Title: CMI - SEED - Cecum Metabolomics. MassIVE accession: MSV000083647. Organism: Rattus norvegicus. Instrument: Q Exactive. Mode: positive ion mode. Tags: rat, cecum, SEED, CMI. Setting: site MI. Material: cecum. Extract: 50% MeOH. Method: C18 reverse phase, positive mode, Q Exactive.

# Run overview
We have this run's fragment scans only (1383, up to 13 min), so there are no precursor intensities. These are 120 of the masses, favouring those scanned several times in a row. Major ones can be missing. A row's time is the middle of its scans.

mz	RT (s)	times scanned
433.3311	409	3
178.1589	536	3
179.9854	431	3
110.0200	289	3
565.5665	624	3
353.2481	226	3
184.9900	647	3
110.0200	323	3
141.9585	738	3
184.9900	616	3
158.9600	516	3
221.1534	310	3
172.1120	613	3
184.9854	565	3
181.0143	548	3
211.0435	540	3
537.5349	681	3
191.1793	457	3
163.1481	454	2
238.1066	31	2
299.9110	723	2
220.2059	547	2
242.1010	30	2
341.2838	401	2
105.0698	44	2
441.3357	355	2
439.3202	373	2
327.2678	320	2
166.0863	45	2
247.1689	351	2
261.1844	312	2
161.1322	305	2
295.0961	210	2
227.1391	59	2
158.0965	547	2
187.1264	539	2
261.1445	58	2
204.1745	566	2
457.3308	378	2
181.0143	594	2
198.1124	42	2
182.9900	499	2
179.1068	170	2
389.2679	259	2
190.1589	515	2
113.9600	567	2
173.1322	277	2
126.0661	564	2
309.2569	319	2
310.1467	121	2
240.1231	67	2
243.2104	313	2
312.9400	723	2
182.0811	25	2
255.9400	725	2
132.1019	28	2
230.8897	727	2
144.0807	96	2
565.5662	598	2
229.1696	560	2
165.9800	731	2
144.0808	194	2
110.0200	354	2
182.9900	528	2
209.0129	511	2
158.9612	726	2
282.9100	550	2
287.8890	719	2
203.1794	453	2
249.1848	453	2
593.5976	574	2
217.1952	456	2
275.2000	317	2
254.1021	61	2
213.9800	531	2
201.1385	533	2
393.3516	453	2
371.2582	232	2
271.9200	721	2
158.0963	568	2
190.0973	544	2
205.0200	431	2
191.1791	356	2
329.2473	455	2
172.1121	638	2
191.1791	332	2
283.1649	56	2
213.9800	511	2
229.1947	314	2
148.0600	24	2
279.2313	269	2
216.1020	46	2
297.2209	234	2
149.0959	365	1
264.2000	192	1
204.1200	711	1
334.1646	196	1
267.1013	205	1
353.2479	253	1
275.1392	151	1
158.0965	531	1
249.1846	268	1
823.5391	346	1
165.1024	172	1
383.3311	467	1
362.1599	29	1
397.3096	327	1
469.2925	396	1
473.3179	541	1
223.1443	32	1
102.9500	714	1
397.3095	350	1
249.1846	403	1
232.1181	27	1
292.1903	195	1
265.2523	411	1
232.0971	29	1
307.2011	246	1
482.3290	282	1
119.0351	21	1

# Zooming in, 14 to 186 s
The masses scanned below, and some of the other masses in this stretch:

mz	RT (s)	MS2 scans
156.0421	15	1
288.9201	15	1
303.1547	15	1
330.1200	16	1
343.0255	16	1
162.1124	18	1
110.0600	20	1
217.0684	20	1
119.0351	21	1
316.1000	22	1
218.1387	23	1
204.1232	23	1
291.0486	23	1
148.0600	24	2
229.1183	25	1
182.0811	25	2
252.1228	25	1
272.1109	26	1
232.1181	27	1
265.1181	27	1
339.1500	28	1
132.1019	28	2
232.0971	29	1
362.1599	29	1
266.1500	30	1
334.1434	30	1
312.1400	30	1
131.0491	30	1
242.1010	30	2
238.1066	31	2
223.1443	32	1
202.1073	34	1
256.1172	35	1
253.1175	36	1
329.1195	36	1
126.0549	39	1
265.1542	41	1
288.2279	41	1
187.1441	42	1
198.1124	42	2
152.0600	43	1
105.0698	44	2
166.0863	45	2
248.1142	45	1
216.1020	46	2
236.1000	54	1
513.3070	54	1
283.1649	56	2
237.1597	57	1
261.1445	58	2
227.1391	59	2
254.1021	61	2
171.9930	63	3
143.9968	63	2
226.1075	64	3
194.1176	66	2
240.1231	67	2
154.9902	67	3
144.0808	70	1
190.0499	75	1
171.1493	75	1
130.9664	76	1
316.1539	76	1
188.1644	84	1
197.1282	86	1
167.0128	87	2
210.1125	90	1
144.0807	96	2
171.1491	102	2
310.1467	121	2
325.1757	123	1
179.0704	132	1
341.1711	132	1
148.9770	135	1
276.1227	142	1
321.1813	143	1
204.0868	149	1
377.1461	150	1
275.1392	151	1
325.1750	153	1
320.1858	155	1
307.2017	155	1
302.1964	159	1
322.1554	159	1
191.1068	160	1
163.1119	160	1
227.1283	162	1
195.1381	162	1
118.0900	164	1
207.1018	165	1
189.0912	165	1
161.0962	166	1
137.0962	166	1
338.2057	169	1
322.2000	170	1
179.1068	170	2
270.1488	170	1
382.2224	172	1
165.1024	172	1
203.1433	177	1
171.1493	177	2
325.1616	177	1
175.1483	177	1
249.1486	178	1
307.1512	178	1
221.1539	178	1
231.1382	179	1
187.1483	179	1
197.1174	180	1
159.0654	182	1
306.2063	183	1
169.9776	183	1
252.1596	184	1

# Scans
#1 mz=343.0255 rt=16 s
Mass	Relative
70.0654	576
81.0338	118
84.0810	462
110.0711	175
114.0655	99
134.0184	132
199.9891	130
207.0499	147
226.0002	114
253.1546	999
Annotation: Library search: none. No formula scored well. Small ions: 114.0655 C4H8N3O+, 110.0711 C5H8N3+, 84.0810 C5H10N+, 81.0338 C5H5O+, 70.0654 C4H8N+. Possible markers: 110.0711 (histidine immonium), 84.0810 (lysine or pipecolate immonium), 70.0654 (proline immonium).

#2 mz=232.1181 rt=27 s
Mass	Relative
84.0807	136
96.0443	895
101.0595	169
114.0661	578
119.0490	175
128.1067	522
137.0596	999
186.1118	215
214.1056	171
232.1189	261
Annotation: Likely formula C10H17NO5 ([M+H]+, ion C10H18NO5+).
Peaks:
- 84.0807 C5H10N+
- 96.0443 C5H6NO+
- 101.0595 C5H9O2+
- 119.0490 C8H7O+
- 128.1067 C7H14NO+
- 137.0596 C8H9O2+
- 186.1118 C9H16NO3+ loss of CH2O2
- 232.1189 C10H18NO5+ precursor

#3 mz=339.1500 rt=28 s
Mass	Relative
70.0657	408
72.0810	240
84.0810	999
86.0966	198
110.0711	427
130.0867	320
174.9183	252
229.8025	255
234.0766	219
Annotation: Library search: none. No formula scored well. Small ions: 130.0867 C6H12NO2+, 110.0711 C5H8N3+, 86.0966 C5H12N+, 84.0810 C5H10N+, 72.0810 C4H10N+, 70.0657 C4H8N+. Possible markers: 110.0711 (histidine immonium), 86.0966 (leucine or isoleucine immonium), 84.0810 (lysine or pipecolate immonium).

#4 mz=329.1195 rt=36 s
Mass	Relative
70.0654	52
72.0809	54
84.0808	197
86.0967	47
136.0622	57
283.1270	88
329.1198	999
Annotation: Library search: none. Ranked ion formulas (unconfirmed): C11H25N2O5S2+ 0.09. Small ions: 86.0967 C5H12N+, 84.0808 C5H10N+, 72.0809 C4H10N+, 70.0654 C4H8N+. Possible markers: 86.0967 (leucine or isoleucine immonium), 84.0808 (lysine or pipecolate immonium), 70.0654 (proline immonium).

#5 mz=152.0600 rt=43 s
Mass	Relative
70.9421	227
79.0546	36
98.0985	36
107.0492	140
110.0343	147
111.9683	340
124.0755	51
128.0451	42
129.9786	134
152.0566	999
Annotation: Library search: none. No formula scored well. Small ions: 107.0492 C7H7O+, 79.0546 C6H7+.

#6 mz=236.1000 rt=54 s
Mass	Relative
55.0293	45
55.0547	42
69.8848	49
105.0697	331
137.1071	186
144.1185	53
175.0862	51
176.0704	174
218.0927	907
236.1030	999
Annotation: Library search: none. No formula scored well. Small ions: 137.1071 C8H13N2+.

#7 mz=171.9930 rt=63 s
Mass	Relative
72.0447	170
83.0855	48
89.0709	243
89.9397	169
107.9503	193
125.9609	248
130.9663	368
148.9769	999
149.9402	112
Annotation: Reads as inorganic or metal-containing ion.

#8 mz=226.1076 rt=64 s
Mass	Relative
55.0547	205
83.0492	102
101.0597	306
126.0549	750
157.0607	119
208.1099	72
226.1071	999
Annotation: Best ion formula, uncertain: C11H16NO4+.
Peaks:
- 55.0547 C4H7+
- 83.0492 C5H7O+
- 101.0597 C5H9O2+
- 126.0549 C6H8NO2+
- 226.1071 C11H16NO4+ precursor
Possible structures for C11H15NO4 [M+H]+ (probability):
- 5-(3-hydroxy-2-methyl-4-oxo-1-pyridinyl)pentanoic acid, Cc1c(O)c(=O)ccn1CCCCC(=O)O (35%)
- not listed (65%)

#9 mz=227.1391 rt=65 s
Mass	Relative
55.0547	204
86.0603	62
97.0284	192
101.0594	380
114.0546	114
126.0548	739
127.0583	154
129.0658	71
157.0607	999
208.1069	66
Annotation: Best ion formula, uncertain: C11H19N2O3+.
Peaks:
- 55.0547 C4H7+
- 86.0603 C4H8NO+
- 97.0284 C5H5O2+
- 101.0594 C5H9O2+
- 114.0546 C5H8NO2+
- 126.0548 C6H8NO2+
- 129.0658 C5H9N2O2+ loss of C6H10O
- 157.0607 C6H9N2O3+ loss of C5H10
Possible structures for C11H18N2O3 [M+H]+ (probability):
- pentobarbital, CCCC(C)C1(CC)C(=O)NC(=O)NC1=O (39%)
- not listed (61%)

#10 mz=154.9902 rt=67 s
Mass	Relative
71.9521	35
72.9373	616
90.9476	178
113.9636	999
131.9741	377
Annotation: Reads as inorganic or metal-containing ion.

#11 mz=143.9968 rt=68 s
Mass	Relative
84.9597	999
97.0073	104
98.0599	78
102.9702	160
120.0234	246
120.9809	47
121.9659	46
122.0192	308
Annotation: Reads as inorganic or metal-containing ion. This scan alone may not settle the call.

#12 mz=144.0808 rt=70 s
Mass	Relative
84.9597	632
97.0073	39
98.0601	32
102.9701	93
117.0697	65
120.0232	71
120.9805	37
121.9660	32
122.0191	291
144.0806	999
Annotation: Best ion formula, uncertain: C10H10N+. This spectrum alone may not be enough to confirm it.

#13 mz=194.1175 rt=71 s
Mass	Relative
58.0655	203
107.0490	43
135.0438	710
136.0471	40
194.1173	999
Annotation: Tentatively (4-carboxyphenyl)methyl-trimethylazanium, C[N+](C)(C)Cc1ccc(C(=O)O)cc1 (C11H16NO2, [M]+).
Peaks:
- 58.0655 C3H8N+
- 107.0490 C7H7O+ loss of C4H9NO
- 135.0438 C8H7O2+ loss of C3H9N
- 194.1173 C11H16NO2+ precursor
Possible structures for C11H16NO2 [M]+ (probability):
- (4-carboxyphenyl)methyl-trimethylazanium, C[N+](C)(C)Cc1ccc(C(=O)O)cc1 (58%)
- (3-carboxyphenyl)methyl-trimethylazanium, C[N+](C)(C)Cc1cccc(C(=O)O)c1 (6%)
- not listed (36%)

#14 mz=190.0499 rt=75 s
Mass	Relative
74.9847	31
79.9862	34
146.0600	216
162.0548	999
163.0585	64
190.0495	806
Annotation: Tentatively Kynurenic acid, O=C(O)c1cc(=O)c2ccccc2[nH]1 (C10H7NO3, [M+H]+).
Peaks:
- 146.0600 C9H8NO+ loss of CO2
- 162.0548 C9H8NO2+ loss of CO
- 190.0495 C10H8NO3+ precursor
Possible structures for C10H7NO3 [M+H]+ (probability):
- Kynurenic acid, O=C(O)c1cc(=O)c2ccccc2[nH]1 (58%)
- not listed (42%)

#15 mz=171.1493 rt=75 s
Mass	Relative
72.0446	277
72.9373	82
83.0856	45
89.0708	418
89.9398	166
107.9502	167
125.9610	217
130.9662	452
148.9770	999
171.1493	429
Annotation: Best ion formula, uncertain: C9H19N2O+. Much of the strong signal is not assigned to this ion.

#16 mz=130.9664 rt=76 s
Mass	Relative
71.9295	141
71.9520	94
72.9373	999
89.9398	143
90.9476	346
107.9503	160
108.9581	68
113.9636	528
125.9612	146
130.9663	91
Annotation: Reads as inorganic or metal-containing ion.

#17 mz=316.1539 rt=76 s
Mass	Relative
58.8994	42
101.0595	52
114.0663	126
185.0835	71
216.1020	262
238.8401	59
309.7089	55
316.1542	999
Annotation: Best ion formula, uncertain: C18H22NO4+.
Peaks:
- 101.0595 C5H9O2+
- 185.0835 C12H11NO+•
- 216.1020 C13H14NO2+
- 316.1542 C18H22NO4+ precursor

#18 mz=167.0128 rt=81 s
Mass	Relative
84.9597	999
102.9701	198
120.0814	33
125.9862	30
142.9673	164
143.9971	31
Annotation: Reads as calcium adduct ion (CaC5H7N2O2+).

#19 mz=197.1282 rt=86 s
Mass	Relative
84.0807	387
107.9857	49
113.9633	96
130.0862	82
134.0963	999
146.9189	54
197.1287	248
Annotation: [M+H]+ of C10H16N2O2, probably alpha-Amino-1H-pyrrole-1-hexanoic acid, NC(CCCCn1cccc1)C(=O)O. Class: Carboxylic acids and derivatives.
Peaks:
- 84.0807 C5H10N+
- 130.0862 C6H12NO2+ from *CCCCC(N)C(=O)O
- 134.0963 C9H12N+ loss of CH5NO2
- 197.1287 C10H17N2O2+ precursor
Possible structures for C10H16N2O2 [M+H]+ (probability):
- alpha-Amino-1H-pyrrole-1-hexanoic acid, NC(CCCCn1cccc1)C(=O)O (71%)
- not listed (29%)

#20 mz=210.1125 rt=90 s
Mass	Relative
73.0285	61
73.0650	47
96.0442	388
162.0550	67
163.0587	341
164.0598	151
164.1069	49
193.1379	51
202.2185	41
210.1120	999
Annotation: Composition C11H16NO3+; not identified further. This scan alone may not settle the call.

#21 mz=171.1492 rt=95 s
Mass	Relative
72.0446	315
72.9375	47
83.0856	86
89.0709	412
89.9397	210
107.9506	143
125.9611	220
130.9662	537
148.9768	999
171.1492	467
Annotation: Best ion formula, uncertain: C9H19N2O+. Much of the strong signal is not assigned to this ion.

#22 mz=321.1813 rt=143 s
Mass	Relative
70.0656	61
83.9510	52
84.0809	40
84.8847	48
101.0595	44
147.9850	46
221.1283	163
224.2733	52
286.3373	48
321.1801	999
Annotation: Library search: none. No formula scored well. Small ions: 101.0595 C5H9O2+, 84.0809 C5H10N+, 70.0656 C4H8N+. Possible markers: 84.0809 (lysine or pipecolate immonium), 70.0656 (proline immonium).

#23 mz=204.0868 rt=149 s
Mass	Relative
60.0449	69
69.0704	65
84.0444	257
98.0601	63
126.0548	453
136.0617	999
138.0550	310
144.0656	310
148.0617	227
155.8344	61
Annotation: Composition C8H14NO5+; not identified further.
Peaks:
- 60.0449 C2H6NO+
- 69.0704 C5H9+
- 84.0444 C4H6NO+
- 98.0601 C5H8NO+
- 126.0548 C6H8NO2+ loss of C2H6O3
- 138.0550 C7H8NO2+
- 144.0656 C6H10NO3+ loss of C2H4O2

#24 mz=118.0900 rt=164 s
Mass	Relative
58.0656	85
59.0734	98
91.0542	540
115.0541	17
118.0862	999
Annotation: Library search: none. No formula scored well.

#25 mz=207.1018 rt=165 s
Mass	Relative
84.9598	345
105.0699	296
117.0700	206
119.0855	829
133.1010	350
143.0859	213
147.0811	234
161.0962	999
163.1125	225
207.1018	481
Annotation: Composition C12H15O3+; not identified further.
Peaks:
- 105.0699 C8H9+
- 117.0700 C9H9+ loss of C3H6O3
- 119.0855 C9H11+ loss of C3H4O3
- 133.1010 C10H13+ loss of C2H2O3
- 143.0859 C11H11+ loss of CH2O2 + H2O
- 147.0811 C10H11O+ loss of C2H4O2
- 161.0962 C11H13O+ loss of CH2O2
- 163.1125 C11H15O+ loss of CO2
- 207.1018 C12H15O3+ precursor
Possible structures for C12H14O3 [M+H]+ (probability):
- 4-methyl-2-oxatricyclo[6.3.1.04,12]dodec-7-ene-3,9-dione, CC12CCC=C3C(=O)CCC(OC1=O)C32 (8%)
- 3a,4,5,6,9,10-hexahydro-1H-benzo[d][1]benzofuran-2,8-dione, O=C1C=C2CCCC3OC(=O)CC23CC1 (8%)
- CC12CCC(=O)C1C1(C=CC(=O)O1)CC2 (6%)
- not listed (78%)

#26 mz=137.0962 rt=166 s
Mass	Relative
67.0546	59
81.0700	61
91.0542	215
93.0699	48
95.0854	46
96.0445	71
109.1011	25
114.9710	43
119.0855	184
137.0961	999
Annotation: Composition C9H13O+; not identified further.
Peaks:
- 67.0546 C5H7+ loss of C4H6O
- 81.0700 C6H9+ loss of C3H4O
- 91.0542 C7H7+ loss of C2H6O
- 93.0699 C7H9+ loss of C2H4O
- 95.0854 C7H11+ loss of C2H2O
- 109.1011 C8H13+ loss of CO
- 119.0855 C9H11+ loss of H2O
- 137.0961 C9H13O+ precursor

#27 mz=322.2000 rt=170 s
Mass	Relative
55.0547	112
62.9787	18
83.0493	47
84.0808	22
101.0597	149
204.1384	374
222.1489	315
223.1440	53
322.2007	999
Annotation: Composition C18H28NO4+; not identified further.
Peaks:
- 55.0547 C4H7+
- 83.0493 C5H7O+
- 84.0808 C5H10N+
- 101.0597 C5H9O2+
- 204.1384 C13H18NO+
- 222.1489 C13H20NO2+
- 322.2007 C18H28NO4+ precursor

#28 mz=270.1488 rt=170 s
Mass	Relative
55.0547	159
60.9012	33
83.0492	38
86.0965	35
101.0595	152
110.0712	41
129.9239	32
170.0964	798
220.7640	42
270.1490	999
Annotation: Likely formula C17H20NO2 ([M]+, ion C17H20NO2+).
Peaks:
- 55.0547 C4H7+
- 83.0492 C5H7O+
- 86.0965 C5H12N+
- 101.0595 C5H9O2+
- 170.0964 C12H12N+
- 270.1490 C17H20NO2+ precursor
Possible structures for C17H20NO2 [M]+ (probability):
- O=C(O)CCCC[n+]1ccc(Cc2ccccc2)cc1 (in silico) (9%)
- O=C(O)CCCC[n+]1cccc(Cc2ccccc2)c1 (in silico) (8%)
- not listed (83%)

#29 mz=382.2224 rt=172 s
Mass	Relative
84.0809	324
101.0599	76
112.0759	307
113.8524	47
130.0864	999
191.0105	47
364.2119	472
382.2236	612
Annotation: Likely formula C20H31NO6 ([M+H]+, ion C20H32NO6+).
Peaks:
- 84.0809 C5H10N+
- 101.0599 C5H9O2+
- 112.0759 C6H10NO+
- 130.0864 C6H12NO2+
- 364.2119 C20H30NO5+ loss of H2O
- 382.2236 C20H32NO6+ precursor

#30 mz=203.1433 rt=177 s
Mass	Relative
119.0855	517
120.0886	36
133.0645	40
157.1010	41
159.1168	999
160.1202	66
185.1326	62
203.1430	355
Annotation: Composition C14H19O+; not identified further. May be an in-source fragment.
Peaks:
- 119.0855 C9H11+ loss of C5H8O
- 133.0645 C9H9O+ loss of C5H10
- 157.1010 C12H13+ loss of C2H6O
- 159.1168 C12H15+ loss of C2H4O
- 185.1326 C14H17+ loss of H2O
- 203.1430 C14H19O+ precursor

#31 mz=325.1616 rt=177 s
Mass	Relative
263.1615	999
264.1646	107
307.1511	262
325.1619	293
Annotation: Likely formula C15H26O6 ([M+Na]+, ion C15H26NaO6+).
Peaks:
- 263.1615 C14H24NaO3+ loss of CH2O3
- 307.1511 C15H24NaO5+ loss of H2O
- 325.1619 C15H26NaO6+ precursor

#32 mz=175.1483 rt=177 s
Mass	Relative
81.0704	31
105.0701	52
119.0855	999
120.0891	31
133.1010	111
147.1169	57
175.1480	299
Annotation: Composition C13H19+; not identified further.
Peaks:
- 105.0701 C8H9+ loss of C5H10
- 119.0855 C9H11+ loss of C4H8
- 133.1010 C10H13+ loss of C3H6
- 147.1169 C11H15+ loss of C2H4
- 175.1480 C13H19+ precursor
Possible structures for C13H20O [M+H-H2O]+ (probability):
- 2,5,5-trimethyl-1,3,6,7-tetrahydronaphthalen-2-ol, CC1(O)CC=C2C(=CCCC2(C)C)C1 (12%)
- CC1=CC2=CC(O)CC(C)(C)C2CC1 (in silico) (3%)
- not listed (85%)

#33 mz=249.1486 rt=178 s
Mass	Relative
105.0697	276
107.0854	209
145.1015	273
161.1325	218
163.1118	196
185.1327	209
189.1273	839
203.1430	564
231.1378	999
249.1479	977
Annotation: Composition C15H21O3+; not identified further.
Peaks:
- 105.0697 C8H9+
- 107.0854 C8H11+
- 145.1015 C11H13+
- 161.1325 C12H17+ loss of C3H4O3
- 163.1118 C11H15O+ loss of C4H6O2
- 185.1327 C14H17+ loss of CH2O2 + H2O
- 189.1273 C13H17O+ loss of C2H4O2
- 203.1430 C14H19O+ loss of CH2O2
- 231.1378 C15H19O2+ loss of H2O
- 249.1479 C15H21O3+ precursor

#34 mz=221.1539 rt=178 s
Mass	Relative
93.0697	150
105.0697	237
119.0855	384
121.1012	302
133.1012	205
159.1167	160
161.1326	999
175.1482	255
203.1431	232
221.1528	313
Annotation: Composition C14H21O2+; not identified further.
Peaks:
- 93.0697 C7H9+
- 105.0697 C8H9+
- 119.0855 C9H11+
- 121.1012 C9H13+
- 133.1012 C10H13+ loss of C4H8O2
- 159.1167 C12H15+ loss of C2H6O2
- 161.1326 C12H17+ loss of C2H4O2
- 175.1482 C13H19+ loss of CH2O2
- 203.1431 C14H19O+ loss of H2O
- 221.1528 C14H21O2+ precursor

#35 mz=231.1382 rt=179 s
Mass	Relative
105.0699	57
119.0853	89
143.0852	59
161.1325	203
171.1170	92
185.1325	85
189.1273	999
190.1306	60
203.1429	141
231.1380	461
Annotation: Composition C15H19O2+; not identified further.
Peaks:
- 105.0699 C8H9+
- 119.0853 C9H11+
- 143.0852 C11H11+ loss of C4H8O2
- 161.1325 C12H17+ loss of C3H2O2
- 171.1170 C13H15+ loss of C2H4O2
- 185.1325 C14H17+ loss of CH2O2
- 189.1273 C13H17O+ loss of C2H2O
- 203.1429 C14H19O+ loss of CO
- 231.1380 C15H19O2+ precursor

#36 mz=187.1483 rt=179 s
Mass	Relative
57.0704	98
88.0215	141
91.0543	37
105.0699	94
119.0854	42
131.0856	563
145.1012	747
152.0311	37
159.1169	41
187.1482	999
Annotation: Composition C14H19+; not identified further.
Peaks:
- 57.0704 C4H9+
- 91.0543 C7H7+ loss of C7H12
- 105.0699 C8H9+ loss of C6H10
- 119.0854 C9H11+ loss of C5H8
- 131.0856 C10H11+ loss of C4H8
- 145.1012 C11H13+ loss of C3H6
- 159.1169 C12H15+ loss of C2H4
- 187.1482 C14H19+ precursor

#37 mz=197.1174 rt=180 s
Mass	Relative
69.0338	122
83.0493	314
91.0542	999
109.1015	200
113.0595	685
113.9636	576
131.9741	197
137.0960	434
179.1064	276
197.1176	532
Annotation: Composition C11H17O3+; not identified further.
Peaks:
- 69.0338 C4H5O+
- 83.0493 C5H7O+
- 91.0542 C7H7+
- 109.1015 C8H13+ loss of C3H4O3
- 113.0595 C6H9O2+ loss of C5H8O
- 137.0960 C9H13O+ loss of C2H4O2
- 179.1064 C11H15O2+ loss of H2O
- 197.1176 C11H17O3+ precursor

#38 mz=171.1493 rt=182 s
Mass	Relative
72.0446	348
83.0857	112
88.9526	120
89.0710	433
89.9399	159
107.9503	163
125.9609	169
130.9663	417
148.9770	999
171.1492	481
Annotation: Best ion formula, uncertain: C9H19N2O+. Much of the strong signal is not assigned to this ion.

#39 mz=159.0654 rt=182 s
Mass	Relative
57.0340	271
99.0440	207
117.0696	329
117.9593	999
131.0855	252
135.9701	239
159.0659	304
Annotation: Reads as inorganic or metal-containing ion. This scan alone may not settle the call.

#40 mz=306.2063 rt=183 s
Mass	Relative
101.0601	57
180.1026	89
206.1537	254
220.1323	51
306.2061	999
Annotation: Likely formula C18H27NO3 ([M+H]+, ion C18H28NO3+).
Peaks:
- 101.0601 C5H9O2+
- 180.1026 C10H14NO2+
- 206.1537 C13H20NO+
- 220.1323 C13H18NO2+ loss of C5H10O
- 306.2061 C18H28NO3+ precursor

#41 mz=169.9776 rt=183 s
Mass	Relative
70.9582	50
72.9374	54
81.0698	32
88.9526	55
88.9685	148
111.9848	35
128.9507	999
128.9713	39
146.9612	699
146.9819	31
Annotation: Reads as inorganic or metal-containing ion.

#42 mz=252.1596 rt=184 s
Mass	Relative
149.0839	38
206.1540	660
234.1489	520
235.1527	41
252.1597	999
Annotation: Likely formula C14H21NO3 ([M+H]+, ion C14H22NO3+).
Peaks:
- 206.1540 C13H20NO+ loss of CH2O2
- 234.1489 C14H20NO2+ loss of H2O
- 252.1597 C14H22NO3+ precursor
Possible structures for C14H21NO3 [M+H]+ (probability):
- CC(C)CC(NCCc1ccc(O)cc1)C(=O)O (10%)
- 8-(5-hydroxy-6-methyl-2-pyridinyl)octanoic acid, Cc1nc(CCCCCCCC(=O)O)ccc1O (6%)
- 2-[(2-hydroxy-2-phenylethyl)amino]-4-methylpentanoic acid, CC(C)CC(NCC(O)c1ccccc1)C(=O)O (5%)
- not listed (79%)

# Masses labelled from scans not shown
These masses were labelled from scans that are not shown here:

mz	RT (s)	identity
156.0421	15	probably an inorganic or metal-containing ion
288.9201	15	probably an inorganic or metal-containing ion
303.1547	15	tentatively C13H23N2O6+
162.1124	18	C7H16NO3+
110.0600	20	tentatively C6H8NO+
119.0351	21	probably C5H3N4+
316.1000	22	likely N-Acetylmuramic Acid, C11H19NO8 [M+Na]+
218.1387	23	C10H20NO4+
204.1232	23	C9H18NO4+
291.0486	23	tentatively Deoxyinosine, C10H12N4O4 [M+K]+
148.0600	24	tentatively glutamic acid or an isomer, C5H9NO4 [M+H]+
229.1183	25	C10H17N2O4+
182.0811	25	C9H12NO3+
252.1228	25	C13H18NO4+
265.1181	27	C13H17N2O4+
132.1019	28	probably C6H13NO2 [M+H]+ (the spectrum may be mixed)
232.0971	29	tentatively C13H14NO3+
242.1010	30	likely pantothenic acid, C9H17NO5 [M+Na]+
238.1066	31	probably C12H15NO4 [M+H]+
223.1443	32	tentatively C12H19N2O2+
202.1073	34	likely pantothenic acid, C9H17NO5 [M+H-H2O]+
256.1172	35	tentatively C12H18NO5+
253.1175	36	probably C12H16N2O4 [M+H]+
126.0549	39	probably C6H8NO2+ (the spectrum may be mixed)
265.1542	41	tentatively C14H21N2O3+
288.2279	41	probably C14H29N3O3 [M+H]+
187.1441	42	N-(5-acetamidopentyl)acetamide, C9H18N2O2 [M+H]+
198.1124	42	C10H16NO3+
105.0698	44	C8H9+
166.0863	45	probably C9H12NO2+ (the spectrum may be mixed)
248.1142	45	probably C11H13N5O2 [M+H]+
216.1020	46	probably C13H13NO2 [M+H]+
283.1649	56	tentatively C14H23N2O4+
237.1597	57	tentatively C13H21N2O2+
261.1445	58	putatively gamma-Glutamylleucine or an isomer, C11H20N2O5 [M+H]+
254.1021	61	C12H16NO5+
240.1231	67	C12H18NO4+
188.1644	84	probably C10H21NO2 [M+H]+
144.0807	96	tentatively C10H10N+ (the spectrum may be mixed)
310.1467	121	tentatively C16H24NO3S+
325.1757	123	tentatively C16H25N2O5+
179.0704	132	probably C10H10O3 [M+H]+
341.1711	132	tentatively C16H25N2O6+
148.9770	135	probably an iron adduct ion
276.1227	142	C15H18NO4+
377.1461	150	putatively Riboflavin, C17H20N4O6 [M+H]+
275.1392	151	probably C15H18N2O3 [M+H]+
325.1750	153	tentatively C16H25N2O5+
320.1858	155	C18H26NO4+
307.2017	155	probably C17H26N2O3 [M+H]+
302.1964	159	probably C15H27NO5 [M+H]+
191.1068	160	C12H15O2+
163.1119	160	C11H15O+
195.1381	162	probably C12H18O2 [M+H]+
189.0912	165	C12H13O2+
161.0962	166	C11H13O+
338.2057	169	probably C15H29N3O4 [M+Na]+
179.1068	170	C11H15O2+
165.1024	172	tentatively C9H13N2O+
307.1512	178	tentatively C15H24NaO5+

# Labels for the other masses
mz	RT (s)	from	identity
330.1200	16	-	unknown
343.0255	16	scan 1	unknown
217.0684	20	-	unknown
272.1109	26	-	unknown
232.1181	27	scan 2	probably C10H17NO5 [M+H]+
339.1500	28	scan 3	unknown
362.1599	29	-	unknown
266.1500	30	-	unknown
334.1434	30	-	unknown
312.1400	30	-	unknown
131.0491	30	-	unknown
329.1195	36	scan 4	unknown
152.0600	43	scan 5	unknown
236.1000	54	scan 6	unknown
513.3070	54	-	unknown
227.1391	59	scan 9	tentatively C11H19N2O3+
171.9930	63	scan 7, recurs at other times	probably an inorganic or metal-containing ion (perhaps background, or a peak's tail)
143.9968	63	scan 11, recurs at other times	probably an inorganic or metal-containing ion (perhaps background, or a peak's tail)
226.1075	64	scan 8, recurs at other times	tentatively C11H16NO4+ (perhaps background, or a peak's tail)
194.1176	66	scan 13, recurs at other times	tentatively (4-carboxyphenyl)methyl-trimethylazanium, C11H16NO2 [M]+, usually a lab contaminant (perhaps background, or a peak's tail)
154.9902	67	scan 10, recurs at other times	probably an inorganic or metal-containing ion (perhaps background, or a peak's tail)
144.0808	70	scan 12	tentatively C10H10N+
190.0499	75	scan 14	tentatively Kynurenic acid, C10H7NO3 [M+H]+
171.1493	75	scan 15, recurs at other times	tentatively C9H19N2O+ (the spectrum may be mixed) (perhaps background, or a peak's tail)
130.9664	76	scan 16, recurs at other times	probably an inorganic or metal-containing ion (perhaps background, or a peak's tail)
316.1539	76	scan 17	tentatively C18H22NO4+
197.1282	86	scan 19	likely alpha-Amino-1H-pyrrole-1-hexanoic acid, C10H16N2O2 [M+H]+
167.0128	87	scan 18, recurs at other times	probably a calcium adduct ion (perhaps background, or a peak's tail)
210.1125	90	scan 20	probably C11H16NO3+
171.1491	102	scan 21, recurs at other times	tentatively C9H19N2O+ (the spectrum may be mixed) (perhaps background, or a peak's tail)
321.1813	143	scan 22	unknown
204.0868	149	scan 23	C8H14NO5+
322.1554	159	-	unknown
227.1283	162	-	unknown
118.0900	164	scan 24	unknown
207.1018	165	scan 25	C12H15O3+
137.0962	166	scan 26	C9H13O+
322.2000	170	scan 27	C18H28NO4+
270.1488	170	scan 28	probably C17H20NO2 [M]+
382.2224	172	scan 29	probably C20H31NO6 [M+H]+
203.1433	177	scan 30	C14H19O+
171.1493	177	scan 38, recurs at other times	tentatively C9H19N2O+ (the spectrum may be mixed) (perhaps background, or a peak's tail)
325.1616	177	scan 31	probably C15H26O6 [M+Na]+
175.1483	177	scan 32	C13H19+
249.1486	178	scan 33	C15H21O3+
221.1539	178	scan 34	C14H21O2+
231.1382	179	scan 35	C15H19O2+
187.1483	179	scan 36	C14H19+
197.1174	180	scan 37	C11H17O3+
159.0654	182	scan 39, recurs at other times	probably an inorganic or metal-containing ion (perhaps background, or a peak's tail)
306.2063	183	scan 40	probably C18H27NO3 [M+H]+
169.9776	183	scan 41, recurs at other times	probably an inorganic or metal-containing ion (perhaps background, or a peak's tail)
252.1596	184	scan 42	probably C14H21NO3 [M+H]+